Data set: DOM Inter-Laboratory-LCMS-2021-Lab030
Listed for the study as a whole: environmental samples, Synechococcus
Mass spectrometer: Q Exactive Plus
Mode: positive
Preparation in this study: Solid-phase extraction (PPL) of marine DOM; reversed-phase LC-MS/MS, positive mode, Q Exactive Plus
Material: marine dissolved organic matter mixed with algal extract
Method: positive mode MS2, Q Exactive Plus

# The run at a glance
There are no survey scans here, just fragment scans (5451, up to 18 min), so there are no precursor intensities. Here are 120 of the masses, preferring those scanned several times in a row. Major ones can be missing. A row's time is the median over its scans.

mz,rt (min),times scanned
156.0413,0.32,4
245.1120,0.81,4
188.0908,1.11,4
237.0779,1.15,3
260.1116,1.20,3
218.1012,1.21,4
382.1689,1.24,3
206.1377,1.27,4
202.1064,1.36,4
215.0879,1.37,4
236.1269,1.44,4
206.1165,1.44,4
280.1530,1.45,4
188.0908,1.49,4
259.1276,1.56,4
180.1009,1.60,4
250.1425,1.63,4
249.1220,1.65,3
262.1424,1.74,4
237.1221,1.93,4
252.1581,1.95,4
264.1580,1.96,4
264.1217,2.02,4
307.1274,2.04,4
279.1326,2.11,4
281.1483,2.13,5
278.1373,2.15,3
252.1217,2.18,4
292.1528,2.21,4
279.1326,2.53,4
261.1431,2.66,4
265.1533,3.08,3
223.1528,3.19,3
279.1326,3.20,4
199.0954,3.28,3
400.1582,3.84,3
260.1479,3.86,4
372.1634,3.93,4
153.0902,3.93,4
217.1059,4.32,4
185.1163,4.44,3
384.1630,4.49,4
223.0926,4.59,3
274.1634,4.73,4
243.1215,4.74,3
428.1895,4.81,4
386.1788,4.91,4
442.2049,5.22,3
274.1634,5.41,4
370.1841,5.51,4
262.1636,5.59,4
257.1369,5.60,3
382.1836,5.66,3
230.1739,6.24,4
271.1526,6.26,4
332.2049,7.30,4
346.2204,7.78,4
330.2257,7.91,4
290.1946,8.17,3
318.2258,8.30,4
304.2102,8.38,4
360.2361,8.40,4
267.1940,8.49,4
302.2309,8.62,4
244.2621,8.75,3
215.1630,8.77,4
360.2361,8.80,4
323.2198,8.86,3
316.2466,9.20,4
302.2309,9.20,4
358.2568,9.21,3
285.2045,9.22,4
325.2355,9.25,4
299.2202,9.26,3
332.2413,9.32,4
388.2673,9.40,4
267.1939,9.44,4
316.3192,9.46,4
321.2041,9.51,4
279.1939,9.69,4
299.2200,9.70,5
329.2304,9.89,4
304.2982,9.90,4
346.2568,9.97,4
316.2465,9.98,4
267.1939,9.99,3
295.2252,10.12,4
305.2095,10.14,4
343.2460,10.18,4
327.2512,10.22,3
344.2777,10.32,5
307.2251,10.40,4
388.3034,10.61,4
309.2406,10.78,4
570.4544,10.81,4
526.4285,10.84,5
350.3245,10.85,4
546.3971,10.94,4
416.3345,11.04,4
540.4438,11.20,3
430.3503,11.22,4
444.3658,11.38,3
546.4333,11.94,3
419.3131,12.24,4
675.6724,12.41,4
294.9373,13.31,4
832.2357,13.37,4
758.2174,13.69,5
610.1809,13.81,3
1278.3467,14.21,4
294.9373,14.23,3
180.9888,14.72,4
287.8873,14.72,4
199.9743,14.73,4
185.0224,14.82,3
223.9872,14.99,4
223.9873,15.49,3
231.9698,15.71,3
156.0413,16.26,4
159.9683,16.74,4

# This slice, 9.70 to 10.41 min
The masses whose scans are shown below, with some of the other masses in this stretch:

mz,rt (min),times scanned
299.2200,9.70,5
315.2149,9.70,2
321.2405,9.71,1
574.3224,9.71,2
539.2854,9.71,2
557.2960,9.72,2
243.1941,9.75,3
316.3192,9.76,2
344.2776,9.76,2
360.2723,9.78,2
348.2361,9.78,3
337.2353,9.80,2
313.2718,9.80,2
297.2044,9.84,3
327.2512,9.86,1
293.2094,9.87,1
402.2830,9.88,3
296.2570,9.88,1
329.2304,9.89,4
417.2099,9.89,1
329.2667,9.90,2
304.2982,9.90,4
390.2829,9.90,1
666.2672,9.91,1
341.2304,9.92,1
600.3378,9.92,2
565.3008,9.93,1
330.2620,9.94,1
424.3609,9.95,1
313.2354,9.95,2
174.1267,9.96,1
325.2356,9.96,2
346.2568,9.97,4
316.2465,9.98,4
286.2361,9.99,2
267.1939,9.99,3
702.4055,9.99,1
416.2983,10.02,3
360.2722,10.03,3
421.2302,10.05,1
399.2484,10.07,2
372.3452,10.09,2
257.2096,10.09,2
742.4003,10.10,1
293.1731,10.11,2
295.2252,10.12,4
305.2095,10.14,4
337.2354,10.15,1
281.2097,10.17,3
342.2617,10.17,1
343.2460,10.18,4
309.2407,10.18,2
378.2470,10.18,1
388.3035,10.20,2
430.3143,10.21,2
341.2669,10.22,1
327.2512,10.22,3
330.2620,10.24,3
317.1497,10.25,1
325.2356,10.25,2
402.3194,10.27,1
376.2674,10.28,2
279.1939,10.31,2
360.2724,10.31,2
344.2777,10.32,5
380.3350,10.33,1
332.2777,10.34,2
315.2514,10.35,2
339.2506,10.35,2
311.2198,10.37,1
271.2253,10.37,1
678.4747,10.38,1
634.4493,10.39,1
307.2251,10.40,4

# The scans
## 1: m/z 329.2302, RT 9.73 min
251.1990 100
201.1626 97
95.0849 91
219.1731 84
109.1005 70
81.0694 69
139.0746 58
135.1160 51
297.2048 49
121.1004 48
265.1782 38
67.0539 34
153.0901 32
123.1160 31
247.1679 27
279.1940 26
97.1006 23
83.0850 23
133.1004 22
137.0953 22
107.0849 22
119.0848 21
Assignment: Likely formula C18H32O5 ([M+H]+, ion C18H33O5+).
Peak formulas, by exact mass: 297.2048 C17H29O4+ loss of CH4O; 279.1940 C17H27O3+; 265.1782 C16H25O3+; 251.1990 C16H27O2+ loss of C2H6O3; 247.1679 C16H23O2+; 219.1731 C15H23O+; 201.1626 C15H21+; 153.0901 C9H13O2+ loss of C9H20O3; 139.0746 C8H11O2+ loss of C10H22O3; 137.0953 C9H13O+ loss of C9H20O4; 135.1160 C10H15+ loss of C8H18O5; 133.1004 C10H13+; 123.1160 C9H15+; 119.0848 C9H11+; 109.1005 C8H13+; 107.0849 C8H11+; 97.1006 C7H13+; 95.0849 C7H11+; 83.0850 C6H11+; 81.0694 C6H9+; 67.0539 C5H7+

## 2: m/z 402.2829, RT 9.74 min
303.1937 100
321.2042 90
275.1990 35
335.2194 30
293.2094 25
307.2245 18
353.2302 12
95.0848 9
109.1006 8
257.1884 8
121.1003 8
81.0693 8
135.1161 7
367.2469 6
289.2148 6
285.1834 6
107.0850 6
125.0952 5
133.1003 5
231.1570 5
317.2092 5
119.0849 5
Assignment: Likely formula C21H36O6 ([M+NH4]+, ion C21H40NO6+).
Peak formulas, by exact mass: 367.2469 C21H35O5+ loss of H2O + NH3; 353.2302 C20H33O5+; 335.2194 C20H31O4+; 321.2042 C19H29O4+; 317.2092 C20H29O3+; 307.2245 C19H31O3+; 303.1937 C19H27O3+; 293.2094 C18H29O3+; 289.2148 C19H29O2+; 285.1834 C19H25O2+; 275.1990 C18H27O2+; 257.1884 C18H25O+; 231.1570 C12H23O4+ loss of C9H17NO2; 135.1161 C10H15+; 133.1003 C10H13+; 125.0952 C8H13O+; 119.0849 C9H11+; 109.1006 C8H13+; 107.0850 C8H11+; 95.0848 C7H11+; 81.0693 C6H9+

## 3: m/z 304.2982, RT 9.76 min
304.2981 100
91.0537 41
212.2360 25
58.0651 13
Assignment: [M]+ of C21H38N: Benzododecinium, CCCCCCCCCCCC[N+](C)(C)Cc1ccccc1, or an isomer much like it.
Peak formulas, by exact mass: 304.2981 precursor; 212.2360 C14H30N+ loss of C7H8; 91.0537 C7H7+; 58.0651 C3H8N+

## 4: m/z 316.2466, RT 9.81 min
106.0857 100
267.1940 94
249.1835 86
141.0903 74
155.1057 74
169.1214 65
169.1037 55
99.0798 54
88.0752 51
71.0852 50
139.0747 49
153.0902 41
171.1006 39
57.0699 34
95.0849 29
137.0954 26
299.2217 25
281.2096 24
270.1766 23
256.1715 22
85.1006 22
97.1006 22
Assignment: Ion formula C17H34NO4+; adduct and structure open.
Peak formulas, by exact mass: 281.2096 C17H29O3+ loss of H2O + NH3; 267.1940 C16H27O3+; 249.1835 C16H25O2+; 171.1006 C9H15O3+ loss of C8H19NO; 169.1214 C10H17O2+ loss of C7H17NO2; 155.1057 C9H15O2+ loss of C8H19NO2; 153.0902 C9H13O2+; 141.0903 C8H13O2+ loss of C9H21NO2; 139.0747 C8H11O2+; 137.0954 C9H13O+; 99.0798 C6H11O+; 97.1006 C7H13+; 95.0849 C7H11+; 85.1006 C6H13+; 71.0852 C5H11+; 57.0699 C4H9+

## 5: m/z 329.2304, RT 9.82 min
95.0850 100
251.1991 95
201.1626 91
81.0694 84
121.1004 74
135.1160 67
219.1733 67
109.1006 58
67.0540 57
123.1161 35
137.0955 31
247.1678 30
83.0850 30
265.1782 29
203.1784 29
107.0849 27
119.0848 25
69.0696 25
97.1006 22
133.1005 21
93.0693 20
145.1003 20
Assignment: Likely formula C18H32O5 ([M+H]+, ion C18H33O5+).
Peak formulas, by exact mass: 265.1782 C16H25O3+; 251.1991 C16H27O2+ loss of C2H6O3; 247.1678 C16H23O2+; 219.1733 C15H23O+; 203.1784 C15H23+; 201.1626 C15H21+; 145.1003 C11H13+; 137.0955 C9H13O+ loss of C9H20O4; 135.1160 C10H15+ loss of C8H18O5; 133.1005 C10H13+; 123.1161 C9H15+; 119.0848 C9H11+; 109.1006 C8H13+; 107.0849 C8H11+; 97.1006 C7H13+; 95.0850 C7H11+; 93.0693 C7H9+; 83.0850 C6H11+; 81.0694 C6H9+; 69.0696 C5H9+; 67.0540 C5H7+

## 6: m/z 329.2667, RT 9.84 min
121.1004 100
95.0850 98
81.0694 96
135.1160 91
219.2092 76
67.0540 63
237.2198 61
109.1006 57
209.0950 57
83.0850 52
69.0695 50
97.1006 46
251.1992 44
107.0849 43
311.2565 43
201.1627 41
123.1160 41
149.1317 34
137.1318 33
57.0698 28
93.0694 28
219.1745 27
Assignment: Ion formula C19H37O4+; adduct and structure open.
Peak formulas, by exact mass: 311.2565 C19H35O3+ loss of H2O; 251.1992 C16H27O2+; 237.2198 C16H29O+ loss of C3H8O3; 219.2092 C16H27+; 149.1317 C11H17+; 137.1318 C10H17+ loss of C9H20O4; 135.1160 C10H15+; 123.1160 C9H15+; 109.1006 C8H13+; 107.0849 C8H11+; 97.1006 C7H13+; 95.0850 C7H11+; 93.0694 C7H9+; 83.0850 C6H11+; 81.0694 C6H9+; 69.0695 C5H9+; 67.0540 C5H7+; 57.0698 C4H9+

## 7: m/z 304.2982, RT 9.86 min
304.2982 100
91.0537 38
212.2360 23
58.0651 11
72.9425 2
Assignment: [M]+ of C21H38N: Benzododecinium, CCCCCCCCCCCC[N+](C)(C)Cc1ccccc1, or an isomer much like it. Likely class: Benzene and substituted derivatives.
Peak formulas, by exact mass: 304.2982 precursor; 212.2360 C14H30N+ loss of C7H8; 91.0537 C7H7+; 58.0651 C3H8N+

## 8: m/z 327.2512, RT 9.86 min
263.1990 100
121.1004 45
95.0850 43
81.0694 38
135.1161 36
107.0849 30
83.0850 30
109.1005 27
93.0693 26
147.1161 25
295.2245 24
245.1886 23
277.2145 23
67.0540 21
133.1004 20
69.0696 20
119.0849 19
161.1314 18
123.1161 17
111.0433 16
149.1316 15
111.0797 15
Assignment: Ion formula C19H35O4+; adduct and structure open.
Peak formulas, by exact mass: 295.2245 C18H31O3+ loss of CH4O; 277.2145 C18H29O2+; 263.1990 C17H27O2+; 245.1886 C17H25O+; 161.1314 C12H17+; 149.1316 C11H17+ loss of C8H18O4; 147.1161 C11H15+; 135.1161 C10H15+ loss of C9H20O4; 133.1004 C10H13+; 123.1161 C9H15+; 119.0849 C9H11+; 111.0797 C7H11O+; 111.0433 C6H7O2+; 109.1005 C8H13+; 107.0849 C8H11+; 95.0850 C7H11+; 93.0693 C7H9+; 83.0850 C6H11+; 81.0694 C6H9+; 69.0696 C5H9+; 67.0540 C5H7+

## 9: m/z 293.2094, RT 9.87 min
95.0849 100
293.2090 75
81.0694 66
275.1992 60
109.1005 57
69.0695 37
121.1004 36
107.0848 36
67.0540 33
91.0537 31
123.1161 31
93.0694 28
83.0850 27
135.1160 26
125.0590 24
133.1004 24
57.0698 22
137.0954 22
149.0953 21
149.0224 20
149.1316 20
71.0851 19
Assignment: Ion formula C18H29O3+; adduct and structure open.
Peak formulas, by exact mass: 293.2090 precursor; 275.1992 C18H27O2+ loss of H2O; 149.1316 C11H17+ loss of C7H12O3; 149.0953 C10H13O+ loss of C8H16O2; 137.0954 C9H13O+ loss of C9H16O2; 135.1160 C10H15+ loss of C8H14O3; 133.1004 C10H13+ loss of C8H16O3; 125.0590 C7H9O2+ loss of C11H20O; 123.1161 C9H15+ loss of C9H14O3; 109.1005 C8H13+ loss of C10H16O3; 107.0848 C8H11+ loss of C10H18O3; 95.0849 C7H11+ loss of C11H18O3; 93.0694 C7H9+; 91.0537 C7H7+; 83.0850 C6H11+; 81.0694 C6H9+; 71.0851 C5H11+; 69.0695 C5H9+; 67.0540 C5H7+; 57.0698 C4H9+

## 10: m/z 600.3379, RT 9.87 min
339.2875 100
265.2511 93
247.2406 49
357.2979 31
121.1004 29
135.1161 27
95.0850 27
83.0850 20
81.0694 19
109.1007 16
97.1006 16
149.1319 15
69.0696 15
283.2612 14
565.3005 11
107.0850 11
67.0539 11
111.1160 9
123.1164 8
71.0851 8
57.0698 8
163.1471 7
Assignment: Tentatively the lipid SQMG 18:1 (C27H50O11S, [M+NH4]+).
Peak formulas, by exact mass: 565.3005 C27H49O10S+ loss of H2O + NH3; 357.2979 C21H41O4+; 339.2875 C21H39O3+; 283.2612 C18H35O2+; 265.2511 C18H33O+; 247.2406 C18H31+; 163.1471 C12H19+; 149.1319 C11H17+; 135.1161 C10H15+; 123.1164 C9H15+; 111.1160 C8H15+; 109.1007 C8H13+; 107.0850 C8H11+; 97.1006 C7H13+; 95.0850 C7H11+; 83.0850 C6H11+; 81.0694 C6H9+; 71.0851 C5H11+; 69.0696 C5H9+; 67.0539 C5H7+; 57.0698 C4H9+

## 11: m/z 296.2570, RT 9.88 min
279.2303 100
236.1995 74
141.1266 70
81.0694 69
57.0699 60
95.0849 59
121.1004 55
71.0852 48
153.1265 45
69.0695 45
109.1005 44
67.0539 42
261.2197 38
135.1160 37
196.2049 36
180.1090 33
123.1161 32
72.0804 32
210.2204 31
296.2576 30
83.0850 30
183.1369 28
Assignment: Ion formula C18H34NO2+; adduct and structure open.
Peak formulas, by exact mass: 296.2576 precursor; 279.2303 C18H31O2+ loss of NH3; 261.2197 C18H29O+ loss of H2O + NH3; 236.1995 C15H26NO+ loss of C3H8O; 210.2204 C14H28N+ loss of C4H6O2; 196.2049 C13H26N+ loss of C5H8O2; 183.1369 C11H19O2+ loss of C7H15N; 153.1265 C10H17O+ loss of C8H17NO; 141.1266 C9H17O+ loss of C9H17NO; 135.1160 C10H15+ loss of C8H19NO2; 123.1161 C9H15+ loss of C9H19NO2; 109.1005 C8H13+ loss of C10H21NO2; 95.0849 C7H11+; 83.0850 C6H11+; 81.0694 C6H9+; 71.0852 C5H11+; 69.0695 C5H9+; 67.0539 C5H7+; 57.0699 C4H9+

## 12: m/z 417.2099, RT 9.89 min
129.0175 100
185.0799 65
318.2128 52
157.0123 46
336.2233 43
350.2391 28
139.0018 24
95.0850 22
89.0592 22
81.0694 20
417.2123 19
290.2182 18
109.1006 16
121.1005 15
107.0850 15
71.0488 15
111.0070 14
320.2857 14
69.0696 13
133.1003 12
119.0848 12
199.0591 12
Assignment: Ion formula probably C20H33O9+.
Peak formulas, by exact mass: 417.2123 precursor; 199.0591 C9H11O5+; 185.0799 C9H13O4+; 157.0123 C6H5O5+; 133.1003 C10H13+; 129.0175 C5H5O4+; 119.0848 C9H11+; 111.0070 C5H3O3+; 109.1006 C8H13+; 107.0850 C8H11+; 95.0850 C7H11+; 89.0592 C4H9O2+; 81.0694 C6H9+; 71.0488 C4H7O+; 69.0696 C5H9+

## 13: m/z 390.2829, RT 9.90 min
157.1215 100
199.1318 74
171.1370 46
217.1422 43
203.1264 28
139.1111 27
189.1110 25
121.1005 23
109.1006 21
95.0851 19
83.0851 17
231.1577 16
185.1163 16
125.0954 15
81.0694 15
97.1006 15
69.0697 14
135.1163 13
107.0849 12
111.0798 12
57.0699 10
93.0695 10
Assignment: Likely formula C20H36O6 ([M+NH4]+, ion C20H40NO6+).
Peak formulas, by exact mass: 231.1577 C12H23O4+ loss of C8H17NO2; 217.1422 C11H21O4+ loss of C9H19NO2; 203.1264 C10H19O4+ loss of C10H21NO2; 199.1318 C11H19O3+ loss of C9H21NO3; 189.1110 C9H17O4+; 185.1163 C10H17O3+; 171.1370 C10H19O2+; 157.1215 C9H17O2+; 139.1111 C9H15O+; 135.1163 C10H15+; 125.0954 C8H13O+; 111.0798 C7H11O+; 109.1006 C8H13+; 107.0849 C8H11+; 97.1006 C7H13+; 95.0851 C7H11+; 93.0695 C7H9+; 83.0851 C6H11+; 81.0694 C6H9+; 69.0697 C5H9+; 57.0699 C4H9+

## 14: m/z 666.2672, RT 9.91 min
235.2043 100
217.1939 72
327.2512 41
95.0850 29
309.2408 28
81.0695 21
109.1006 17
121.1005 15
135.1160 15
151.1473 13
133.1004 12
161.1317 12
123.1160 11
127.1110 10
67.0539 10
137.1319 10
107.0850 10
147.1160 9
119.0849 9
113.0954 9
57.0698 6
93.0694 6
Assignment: Candidate ion formulas, none certain: C27H44N3O16+ 0.16; C39H40NO9+ 0.10. By mass alone: 161.1317 C12H17+, 151.1473 C11H19+, 147.1160 C11H15+, 137.1319 C10H17+, 135.1160 C10H15+, 133.1004 C10H13+, 127.1110 C8H15O+, 123.1160 C9H15+, 119.0849 C9H11+, 113.0954 C7H13O+, 109.1006 C8H13+, 107.0850 C8H11+, 95.0850 C7H11+, 93.0694 C7H9+, 81.0695 C6H9+, 67.0539 C5H7+, 57.0698 C4H9+.

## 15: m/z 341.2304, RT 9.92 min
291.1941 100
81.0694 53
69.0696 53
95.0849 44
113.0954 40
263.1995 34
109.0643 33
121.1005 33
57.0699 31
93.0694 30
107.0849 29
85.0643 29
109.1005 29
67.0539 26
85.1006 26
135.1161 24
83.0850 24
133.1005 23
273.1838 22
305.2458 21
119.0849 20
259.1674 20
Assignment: Ion formula C19H33O5+; adduct and structure open.
Peak formulas, by exact mass: 291.1941 C18H27O3+; 273.1838 C18H25O2+; 263.1995 C17H27O2+ loss of C2H6O3; 259.1674 C17H23O2+; 135.1161 C10H15+; 133.1005 C10H13+; 119.0849 C9H11+; 113.0954 C7H13O+; 109.1005 C8H13+; 109.0643 C7H9O+; 107.0849 C8H11+; 95.0849 C7H11+; 93.0694 C7H9+; 85.1006 C6H13+; 85.0643 C5H9O+; 83.0850 C6H11+; 81.0694 C6H9+; 69.0696 C5H9+; 67.0539 C5H7+; 57.0699 C4H9+

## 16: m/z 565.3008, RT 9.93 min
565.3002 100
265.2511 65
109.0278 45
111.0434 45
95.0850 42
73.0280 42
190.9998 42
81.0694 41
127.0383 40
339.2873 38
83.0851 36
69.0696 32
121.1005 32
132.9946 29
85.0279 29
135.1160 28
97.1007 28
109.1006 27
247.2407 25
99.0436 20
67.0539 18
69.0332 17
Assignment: Elutes with scan 10, and the two masses fit one molecule, C27H50O11S, as [M+NH4]+ there and [M+H-H2O]+ here. So this ion is probably C27H49O10S+.
Peak formulas, by exact mass: 565.3002 precursor; 339.2873 C21H39O3+; 265.2511 C18H33O+; 247.2407 C18H31+; 190.9998 C6H7O5S+; 135.1160 C10H15+; 132.9946 C4H5O3S+; 127.0383 C6H7O3+; 111.0434 C6H7O2+; 109.1006 C8H13+; 109.0278 C6H5O2+; 99.0436 C5H7O2+; 97.1007 C7H13+; 95.0850 C7H11+; 85.0279 C4H5O2+; 83.0851 C6H11+; 81.0694 C6H9+; 73.0280 C3H5O2+; 69.0696 C5H9+; 69.0332 C4H5O+; 67.0539 C5H7+

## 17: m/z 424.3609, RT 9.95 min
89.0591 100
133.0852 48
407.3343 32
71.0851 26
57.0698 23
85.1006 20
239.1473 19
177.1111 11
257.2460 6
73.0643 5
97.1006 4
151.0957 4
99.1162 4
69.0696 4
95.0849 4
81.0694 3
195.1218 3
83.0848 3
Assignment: [M+NH4]+ of C22H46O6; a weak lead is Laureth-5, CCCCCCCCCCCCOCCOCCOCCOCCOCCO or something close to it.
Peak formulas, by exact mass: 407.3343 C22H47O6+ loss of NH3; 239.1473 C10H23O6+ loss of C12H27N; 151.0957 C6H15O4+; 99.1162 C7H15+; 97.1006 C7H13+; 85.1006 C6H13+; 73.0643 C4H9O+; 71.0851 C5H11+; 57.0698 C4H9+

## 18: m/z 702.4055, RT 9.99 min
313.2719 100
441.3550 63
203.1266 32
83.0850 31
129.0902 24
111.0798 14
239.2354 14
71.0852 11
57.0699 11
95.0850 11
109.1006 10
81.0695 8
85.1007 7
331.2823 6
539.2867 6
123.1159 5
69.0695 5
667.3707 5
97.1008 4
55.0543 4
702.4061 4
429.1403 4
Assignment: Tentatively the lipid SQDG 23:0;O (C32H60O13S, [M+NH4]+).
Peak formulas, by exact mass: 702.4061 precursor; 539.2867 C25H47O10S+ loss of C7H17NO3; 441.3550 C26H49O5+; 429.1403 C16H29O11S+; 331.2823 C19H39O4+; 313.2719 C19H37O3+; 239.2354 C16H31O+; 203.1266 C10H19O4+; 129.0902 C7H13O2+; 123.1159 C9H15+; 111.0798 C7H11O+; 109.1006 C8H13+; 97.1008 C7H13+; 95.0850 C7H11+; 85.1007 C6H13+; 83.0850 C6H11+; 81.0695 C6H9+; 71.0852 C5H11+; 69.0695 C5H9+; 57.0699 C4H9+; 55.0543 C4H7+

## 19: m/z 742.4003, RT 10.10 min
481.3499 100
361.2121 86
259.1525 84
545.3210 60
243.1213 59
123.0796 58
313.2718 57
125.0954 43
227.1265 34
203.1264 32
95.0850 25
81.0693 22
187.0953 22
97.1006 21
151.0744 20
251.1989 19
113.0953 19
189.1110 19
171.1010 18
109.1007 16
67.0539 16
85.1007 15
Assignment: By mass alone: 171.1010 C9H15O3+, 151.0744 C9H11O2+, 125.0954 C8H13O+, 123.0796 C8H11O+, 113.0953 C7H13O+, 109.1007 C8H13+, 97.1006 C7H13+, 95.0850 C7H11+, 85.1007 C6H13+, 81.0693 C6H9+, 67.0539 C5H7+.

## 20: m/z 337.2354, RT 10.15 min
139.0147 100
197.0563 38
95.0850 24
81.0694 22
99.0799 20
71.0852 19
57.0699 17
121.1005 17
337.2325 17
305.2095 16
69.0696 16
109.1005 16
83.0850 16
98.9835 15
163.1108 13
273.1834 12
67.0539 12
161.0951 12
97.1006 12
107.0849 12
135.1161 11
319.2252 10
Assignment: Likely formula C20H32O4 ([M+H]+, ion C20H33O4+).
Peak formulas, by exact mass: 337.2325 precursor; 319.2252 C20H31O3+ loss of H2O; 305.2095 C19H29O3+ loss of CH4O; 273.1834 C18H25O2+; 163.1108 C11H15O+ loss of C9H18O3; 161.0951 C11H13O+ loss of C9H20O3; 135.1161 C10H15+; 109.1005 C8H13+; 107.0849 C8H11+; 99.0799 C6H11O+; 97.1006 C7H13+; 95.0850 C7H11+; 83.0850 C6H11+; 81.0694 C6H9+; 71.0852 C5H11+; 69.0696 C5H9+; 67.0539 C5H7+; 57.0699 C4H9+

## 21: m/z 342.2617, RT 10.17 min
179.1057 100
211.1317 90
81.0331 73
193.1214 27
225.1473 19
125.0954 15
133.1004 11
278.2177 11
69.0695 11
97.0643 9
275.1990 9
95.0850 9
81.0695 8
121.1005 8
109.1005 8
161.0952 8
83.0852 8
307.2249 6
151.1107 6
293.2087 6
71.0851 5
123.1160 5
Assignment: Tentatively the lipid FA 18:3;O2 methyl ester (C19H32O4, [M+NH4]+).
Peak formulas, by exact mass: 307.2249 C19H31O3+ loss of H2O + NH3; 293.2087 C18H29O3+; 275.1990 C18H27O2+; 225.1473 C13H21O3+ loss of C6H15NO; 211.1317 C12H19O3+ loss of C7H17NO; 179.1057 C11H15O2+; 161.0952 C11H13O+; 151.1107 C10H15O+ loss of C9H21NO3; 133.1004 C10H13+; 125.0954 C8H13O+; 123.1160 C9H15+; 109.1005 C8H13+; 97.0643 C6H9O+; 95.0850 C7H11+; 83.0852 C6H11+; 81.0695 C6H9+; 81.0331 C5H5O+; 71.0851 C5H11+; 69.0695 C5H9+

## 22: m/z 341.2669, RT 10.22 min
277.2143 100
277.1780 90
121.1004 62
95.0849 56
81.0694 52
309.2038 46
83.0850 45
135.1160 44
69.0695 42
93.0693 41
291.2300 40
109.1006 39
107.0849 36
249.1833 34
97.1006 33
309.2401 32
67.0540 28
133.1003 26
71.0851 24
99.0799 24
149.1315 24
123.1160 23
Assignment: Likely formula C20H36O4 ([M+H]+, ion C20H37O4+). Likely class: Fatty Acyls.
Peak formulas, by exact mass: 309.2401 C19H33O3+ loss of CH4O; 291.2300 C19H31O2+; 277.2143 C18H29O2+; 149.1315 C11H17+ loss of C9H20O4; 135.1160 C10H15+; 133.1003 C10H13+; 123.1160 C9H15+; 109.1006 C8H13+; 107.0849 C8H11+; 99.0799 C6H11O+; 97.1006 C7H13+; 95.0849 C7H11+; 93.0693 C7H9+; 83.0850 C6H11+; 81.0694 C6H9+; 71.0851 C5H11+; 69.0695 C5H9+; 67.0540 C5H7+

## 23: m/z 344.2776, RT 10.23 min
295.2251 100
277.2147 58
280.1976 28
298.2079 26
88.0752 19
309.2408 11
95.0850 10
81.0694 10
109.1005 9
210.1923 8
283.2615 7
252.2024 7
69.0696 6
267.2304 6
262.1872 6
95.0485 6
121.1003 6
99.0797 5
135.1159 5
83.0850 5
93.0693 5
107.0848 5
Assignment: [M+NH4]+ of C19H34O4; a weak lead is methyl 7,12-dioxooctadecanoate, CCCCCCC(=O)CCCCC(=O)CCCCCC(=O)OC or something close to it.
Peak formulas, by exact mass: 309.2408 C19H33O3+ loss of H2O + NH3; 295.2251 C18H31O3+; 283.2615 C18H35O2+ loss of CH3NO2; 277.2147 C18H29O2+; 267.2304 C17H31O2+ loss of C2H7NO2; 135.1159 C10H15+; 109.1005 C8H13+; 107.0848 C8H11+; 99.0797 C6H11O+; 95.0850 C7H11+; 95.0485 C6H7O+; 93.0693 C7H9+; 83.0850 C6H11+; 81.0694 C6H9+; 69.0696 C5H9+

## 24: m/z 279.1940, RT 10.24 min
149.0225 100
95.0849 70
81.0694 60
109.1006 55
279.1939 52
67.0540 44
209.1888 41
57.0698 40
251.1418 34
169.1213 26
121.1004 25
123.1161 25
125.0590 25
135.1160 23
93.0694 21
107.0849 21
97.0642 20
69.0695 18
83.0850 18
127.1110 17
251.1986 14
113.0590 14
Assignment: Ion formula C17H27O3+; adduct and structure open.
Peak formulas, by exact mass: 279.1939 precursor; 251.1986 C16H27O2+ loss of CO; 209.1888 C14H25O+ loss of C3H2O2; 169.1213 C10H17O2+ loss of C7H10O; 135.1160 C10H15+ loss of C7H12O3; 127.1110 C8H15O+ loss of C9H12O2; 125.0590 C7H9O2+ loss of C10H18O; 123.1161 C9H15+ loss of C8H12O3; 113.0590 C6H9O2+ loss of C11H18O; 109.1006 C8H13+ loss of C9H14O3; 107.0849 C8H11+ loss of C9H16O3; 97.0642 C6H9O+ loss of C11H18O2; 95.0849 C7H11+ loss of C10H16O3; 93.0694 C7H9+ loss of C10H18O3; 83.0850 C6H11+ loss of C11H16O3; 81.0694 C6H9+ loss of C11H18O3; 69.0695 C5H9+; 67.0540 C5H7+; 57.0698 C4H9+

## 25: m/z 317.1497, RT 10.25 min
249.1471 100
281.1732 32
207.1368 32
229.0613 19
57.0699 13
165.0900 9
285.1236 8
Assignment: Ion formula probably C17H26KO3+. This ion alone may not settle the call.
Peak formulas, by exact mass: 285.1236 C16H22KO2+ loss of CH4O; 249.1471 C15H21O3+ loss of C2H5K; 229.0613 C12H14KO2+ loss of C5H12O; 207.1368 C13H19O2+ loss of C4H7KO; 165.0900 C10H13O2+ loss of C7H13KO; 57.0699 C4H9+

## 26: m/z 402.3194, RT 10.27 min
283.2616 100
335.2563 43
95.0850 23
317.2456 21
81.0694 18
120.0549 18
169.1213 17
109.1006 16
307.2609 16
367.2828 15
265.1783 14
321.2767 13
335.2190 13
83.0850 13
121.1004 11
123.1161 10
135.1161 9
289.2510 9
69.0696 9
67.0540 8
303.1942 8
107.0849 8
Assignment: Likely formula C22H40O5 ([M+NH4]+, ion C22H44NO5+).
Peak formulas, by exact mass: 367.2828 C22H39O4+ loss of H2O + NH3; 335.2563 C21H35O3+; 321.2767 C21H37O2+; 317.2456 C21H33O2+; 307.2609 C20H35O2+; 289.2510 C20H33O+; 283.2616 C18H35O2+ loss of C4H9NO3; 169.1213 C10H17O2+; 135.1161 C10H15+; 123.1161 C9H15+; 109.1006 C8H13+; 107.0849 C8H11+; 95.0850 C7H11+; 83.0850 C6H11+; 81.0694 C6H9+; 69.0696 C5H9+; 67.0540 C5H7+

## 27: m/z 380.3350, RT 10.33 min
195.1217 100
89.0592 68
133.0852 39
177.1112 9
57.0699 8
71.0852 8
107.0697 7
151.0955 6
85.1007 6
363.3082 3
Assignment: [M+NH4]+ of C20H42O5; a weak lead is 3,6,9,12-Tetraoxatetracosan-1-ol, CCCCCCCCCCCCOCCOCCOCCOCCO or something close to it.
Peak formulas, by exact mass: 195.1217 C8H19O5+ loss of C12H27N; 151.0955 C6H15O4+; 107.0697 C4H11O3+; 85.1007 C6H13+; 71.0852 C5H11+; 57.0699 C4H9+

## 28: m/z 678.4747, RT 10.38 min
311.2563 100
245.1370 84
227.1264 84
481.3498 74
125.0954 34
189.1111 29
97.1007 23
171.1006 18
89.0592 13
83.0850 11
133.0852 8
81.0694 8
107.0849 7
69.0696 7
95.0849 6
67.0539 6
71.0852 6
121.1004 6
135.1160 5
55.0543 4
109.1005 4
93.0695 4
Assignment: Likely formula C35H64O11 ([M+NH4]+, ion C35H68NO11+). A better scan would help confirm this.
Peak formulas, by exact mass: 311.2563 C19H35O3+; 245.1370 C12H21O5+; 227.1264 C12H19O4+; 189.1111 C9H17O4+; 171.1006 C9H15O3+; 135.1160 C10H15+; 133.0852 C6H13O3+; 125.0954 C8H13O+; 109.1005 C8H13+; 107.0849 C8H11+; 97.1007 C7H13+; 95.0849 C7H11+; 93.0695 C7H9+; 89.0592 C4H9O2+; 83.0850 C6H11+; 81.0694 C6H9+; 71.0852 C5H11+; 69.0696 C5H9+; 67.0539 C5H7+; 55.0543 C4H7+
Possible structures for C35H64O11 [M+NH4]+ (probability): CCCCCCCCCc1ccc(OCCOCCOCCOCCOCCOCCOCCOCCOCCOCCO)cc1, p=26%; CCCCCCC(C)(C)c1ccc(OCCOCCOCCOCCOCCOCCOCCOCCOCCOCCO)cc1, p=12%; CC(C)C(C)CC(C)(C)c1ccc(OCCOCCOCCOCCOCCOCCOCCOCCOCCOCCO)cc1, p=6%; CC(C)CCCCCCc1ccc(OCCOCCOCCOCCOCCOCCOCCOCCOCCOCCO)cc1, p=3%; not listed, p=53%

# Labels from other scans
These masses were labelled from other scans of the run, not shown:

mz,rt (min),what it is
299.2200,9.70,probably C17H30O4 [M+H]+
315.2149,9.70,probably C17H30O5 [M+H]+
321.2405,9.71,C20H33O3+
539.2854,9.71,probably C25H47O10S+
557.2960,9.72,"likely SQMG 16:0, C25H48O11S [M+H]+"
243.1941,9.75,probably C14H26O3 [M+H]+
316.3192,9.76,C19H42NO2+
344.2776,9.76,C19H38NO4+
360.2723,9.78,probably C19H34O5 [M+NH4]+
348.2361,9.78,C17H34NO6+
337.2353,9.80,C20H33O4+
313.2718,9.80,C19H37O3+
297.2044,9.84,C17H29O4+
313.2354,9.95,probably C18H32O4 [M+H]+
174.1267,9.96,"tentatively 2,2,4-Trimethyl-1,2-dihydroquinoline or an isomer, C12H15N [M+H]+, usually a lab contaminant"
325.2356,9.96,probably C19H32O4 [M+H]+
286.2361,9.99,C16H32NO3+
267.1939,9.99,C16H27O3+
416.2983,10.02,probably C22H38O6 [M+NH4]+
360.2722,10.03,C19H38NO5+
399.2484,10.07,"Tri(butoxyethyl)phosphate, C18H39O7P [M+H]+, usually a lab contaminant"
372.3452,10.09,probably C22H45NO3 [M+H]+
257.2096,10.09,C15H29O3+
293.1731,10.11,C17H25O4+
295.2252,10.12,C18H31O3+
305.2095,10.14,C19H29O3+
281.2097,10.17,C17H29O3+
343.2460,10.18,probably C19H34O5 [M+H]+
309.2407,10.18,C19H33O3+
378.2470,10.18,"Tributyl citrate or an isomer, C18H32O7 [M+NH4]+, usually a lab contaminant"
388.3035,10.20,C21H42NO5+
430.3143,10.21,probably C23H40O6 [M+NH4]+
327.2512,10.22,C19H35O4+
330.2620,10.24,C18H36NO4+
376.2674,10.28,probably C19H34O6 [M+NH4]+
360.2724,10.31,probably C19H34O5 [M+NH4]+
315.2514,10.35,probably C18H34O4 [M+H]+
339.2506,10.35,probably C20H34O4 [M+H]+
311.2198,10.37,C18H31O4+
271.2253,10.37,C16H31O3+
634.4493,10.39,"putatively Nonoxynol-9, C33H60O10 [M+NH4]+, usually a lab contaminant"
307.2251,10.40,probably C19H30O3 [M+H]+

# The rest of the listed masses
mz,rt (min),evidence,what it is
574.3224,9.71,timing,probably [M+NH4]+ of the molecule that gives 557.2960 (likely SQMG 16:0)
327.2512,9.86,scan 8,C19H35O4+
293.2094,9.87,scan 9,C18H29O3+
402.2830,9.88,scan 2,probably C21H36O6 [M+NH4]+
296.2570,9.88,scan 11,C18H34NO2+
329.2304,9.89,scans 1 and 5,probably C18H32O5 [M+H]+
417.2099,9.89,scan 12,tentatively C20H33O9+
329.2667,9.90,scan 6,C19H37O4+
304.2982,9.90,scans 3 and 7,"Benzododecinium or an isomer, C21H38N [M]+, usually a lab contaminant"
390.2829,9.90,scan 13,probably C20H36O6 [M+NH4]+
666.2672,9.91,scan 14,unknown
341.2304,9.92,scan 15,C19H33O5+
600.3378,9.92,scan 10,"tentatively SQMG 18:1, C27H50O11S [M+NH4]+"
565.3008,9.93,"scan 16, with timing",probably [M+H-H2O]+ of the molecule that gives 600.3378 (tentatively SQMG 18:1)
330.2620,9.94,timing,probably [M+NH4]+ of the molecule that gives 313.2354 (C18H32O4)
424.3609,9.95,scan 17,"tentatively Laureth-5 or an isomer, C22H46O6 [M+NH4]+, usually a lab contaminant"
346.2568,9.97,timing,probably [M+NH4]+ of the molecule that gives 329.2304 (C18H32O5)
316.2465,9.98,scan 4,C17H34NO4+
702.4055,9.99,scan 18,"tentatively SQDG 23:0;O, C32H60O13S [M+NH4]+"
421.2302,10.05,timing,"probably [M+Na]+ of the molecule that gives 399.2484 (Tri(butoxyethyl)phosphate), usually a lab contaminant"
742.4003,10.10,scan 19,unknown
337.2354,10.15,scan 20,probably C20H32O4 [M+H]+
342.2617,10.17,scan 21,"tentatively FA 18:3;O2 methyl ester, C19H32O4 [M+NH4]+"
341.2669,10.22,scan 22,probably C20H36O4 [M+H]+
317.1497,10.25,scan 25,tentatively C17H26KO3+
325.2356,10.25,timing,probably [M+H]+ of the molecule that gives 342.2617 (tentatively FA 18:3;O2 methyl ester)
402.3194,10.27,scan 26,probably C22H40O5 [M+NH4]+
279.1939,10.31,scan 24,C17H27O3+
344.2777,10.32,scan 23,"tentatively methyl 7,12-dioxooctadecanoate or an isomer, C19H34O4 [M+NH4]+"
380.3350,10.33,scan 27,"tentatively 3,6,9,12-Tetraoxatetracosan-1-ol or an isomer, C20H42O5 [M+NH4]+, usually a lab contaminant"
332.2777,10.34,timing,probably [M+NH4]+ of the molecule that gives 315.2514 (C18H34O4)
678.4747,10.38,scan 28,probably C35H64O11 [M+NH4]+

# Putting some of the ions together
- At 9.72 min, 2 masses probably come from one molecule, likely SQMG 16:0 (C25H48O11S): 557.2960 [M+H]+ and 574.3224 [M+NH4]+.
- At 9.89 min, 2 masses probably come from one molecule, C18H32O5: 329.2304 [M+H]+ and 346.2568 [M+NH4]+.
- At 9.92 min, 2 masses probably come from one molecule, tentatively SQMG 18:1 (C27H50O11S): 600.3378 [M+NH4]+ and 565.3008 [M+H-H2O]+.
- At 9.95 min, 2 masses probably come from one molecule, C18H32O4: 313.2354 [M+H]+ and 330.2620 [M+NH4]+.
- At 10.07 min, 2 masses probably come from one molecule, Tri(butoxyethyl)phosphate (C18H39O7P), usually a lab contaminant: 399.2484 [M+H]+ and 421.2302 [M+Na]+.
- At 10.17 min, 2 masses probably come from one molecule, tentatively FA 18:3;O2 methyl ester (C19H32O4): 342.2617 [M+NH4]+ and 325.2356 [M+H]+.
- At 10.35 min, 2 masses probably come from one molecule, C18H34O4: 315.2514 [M+H]+ and 332.2777 [M+NH4]+.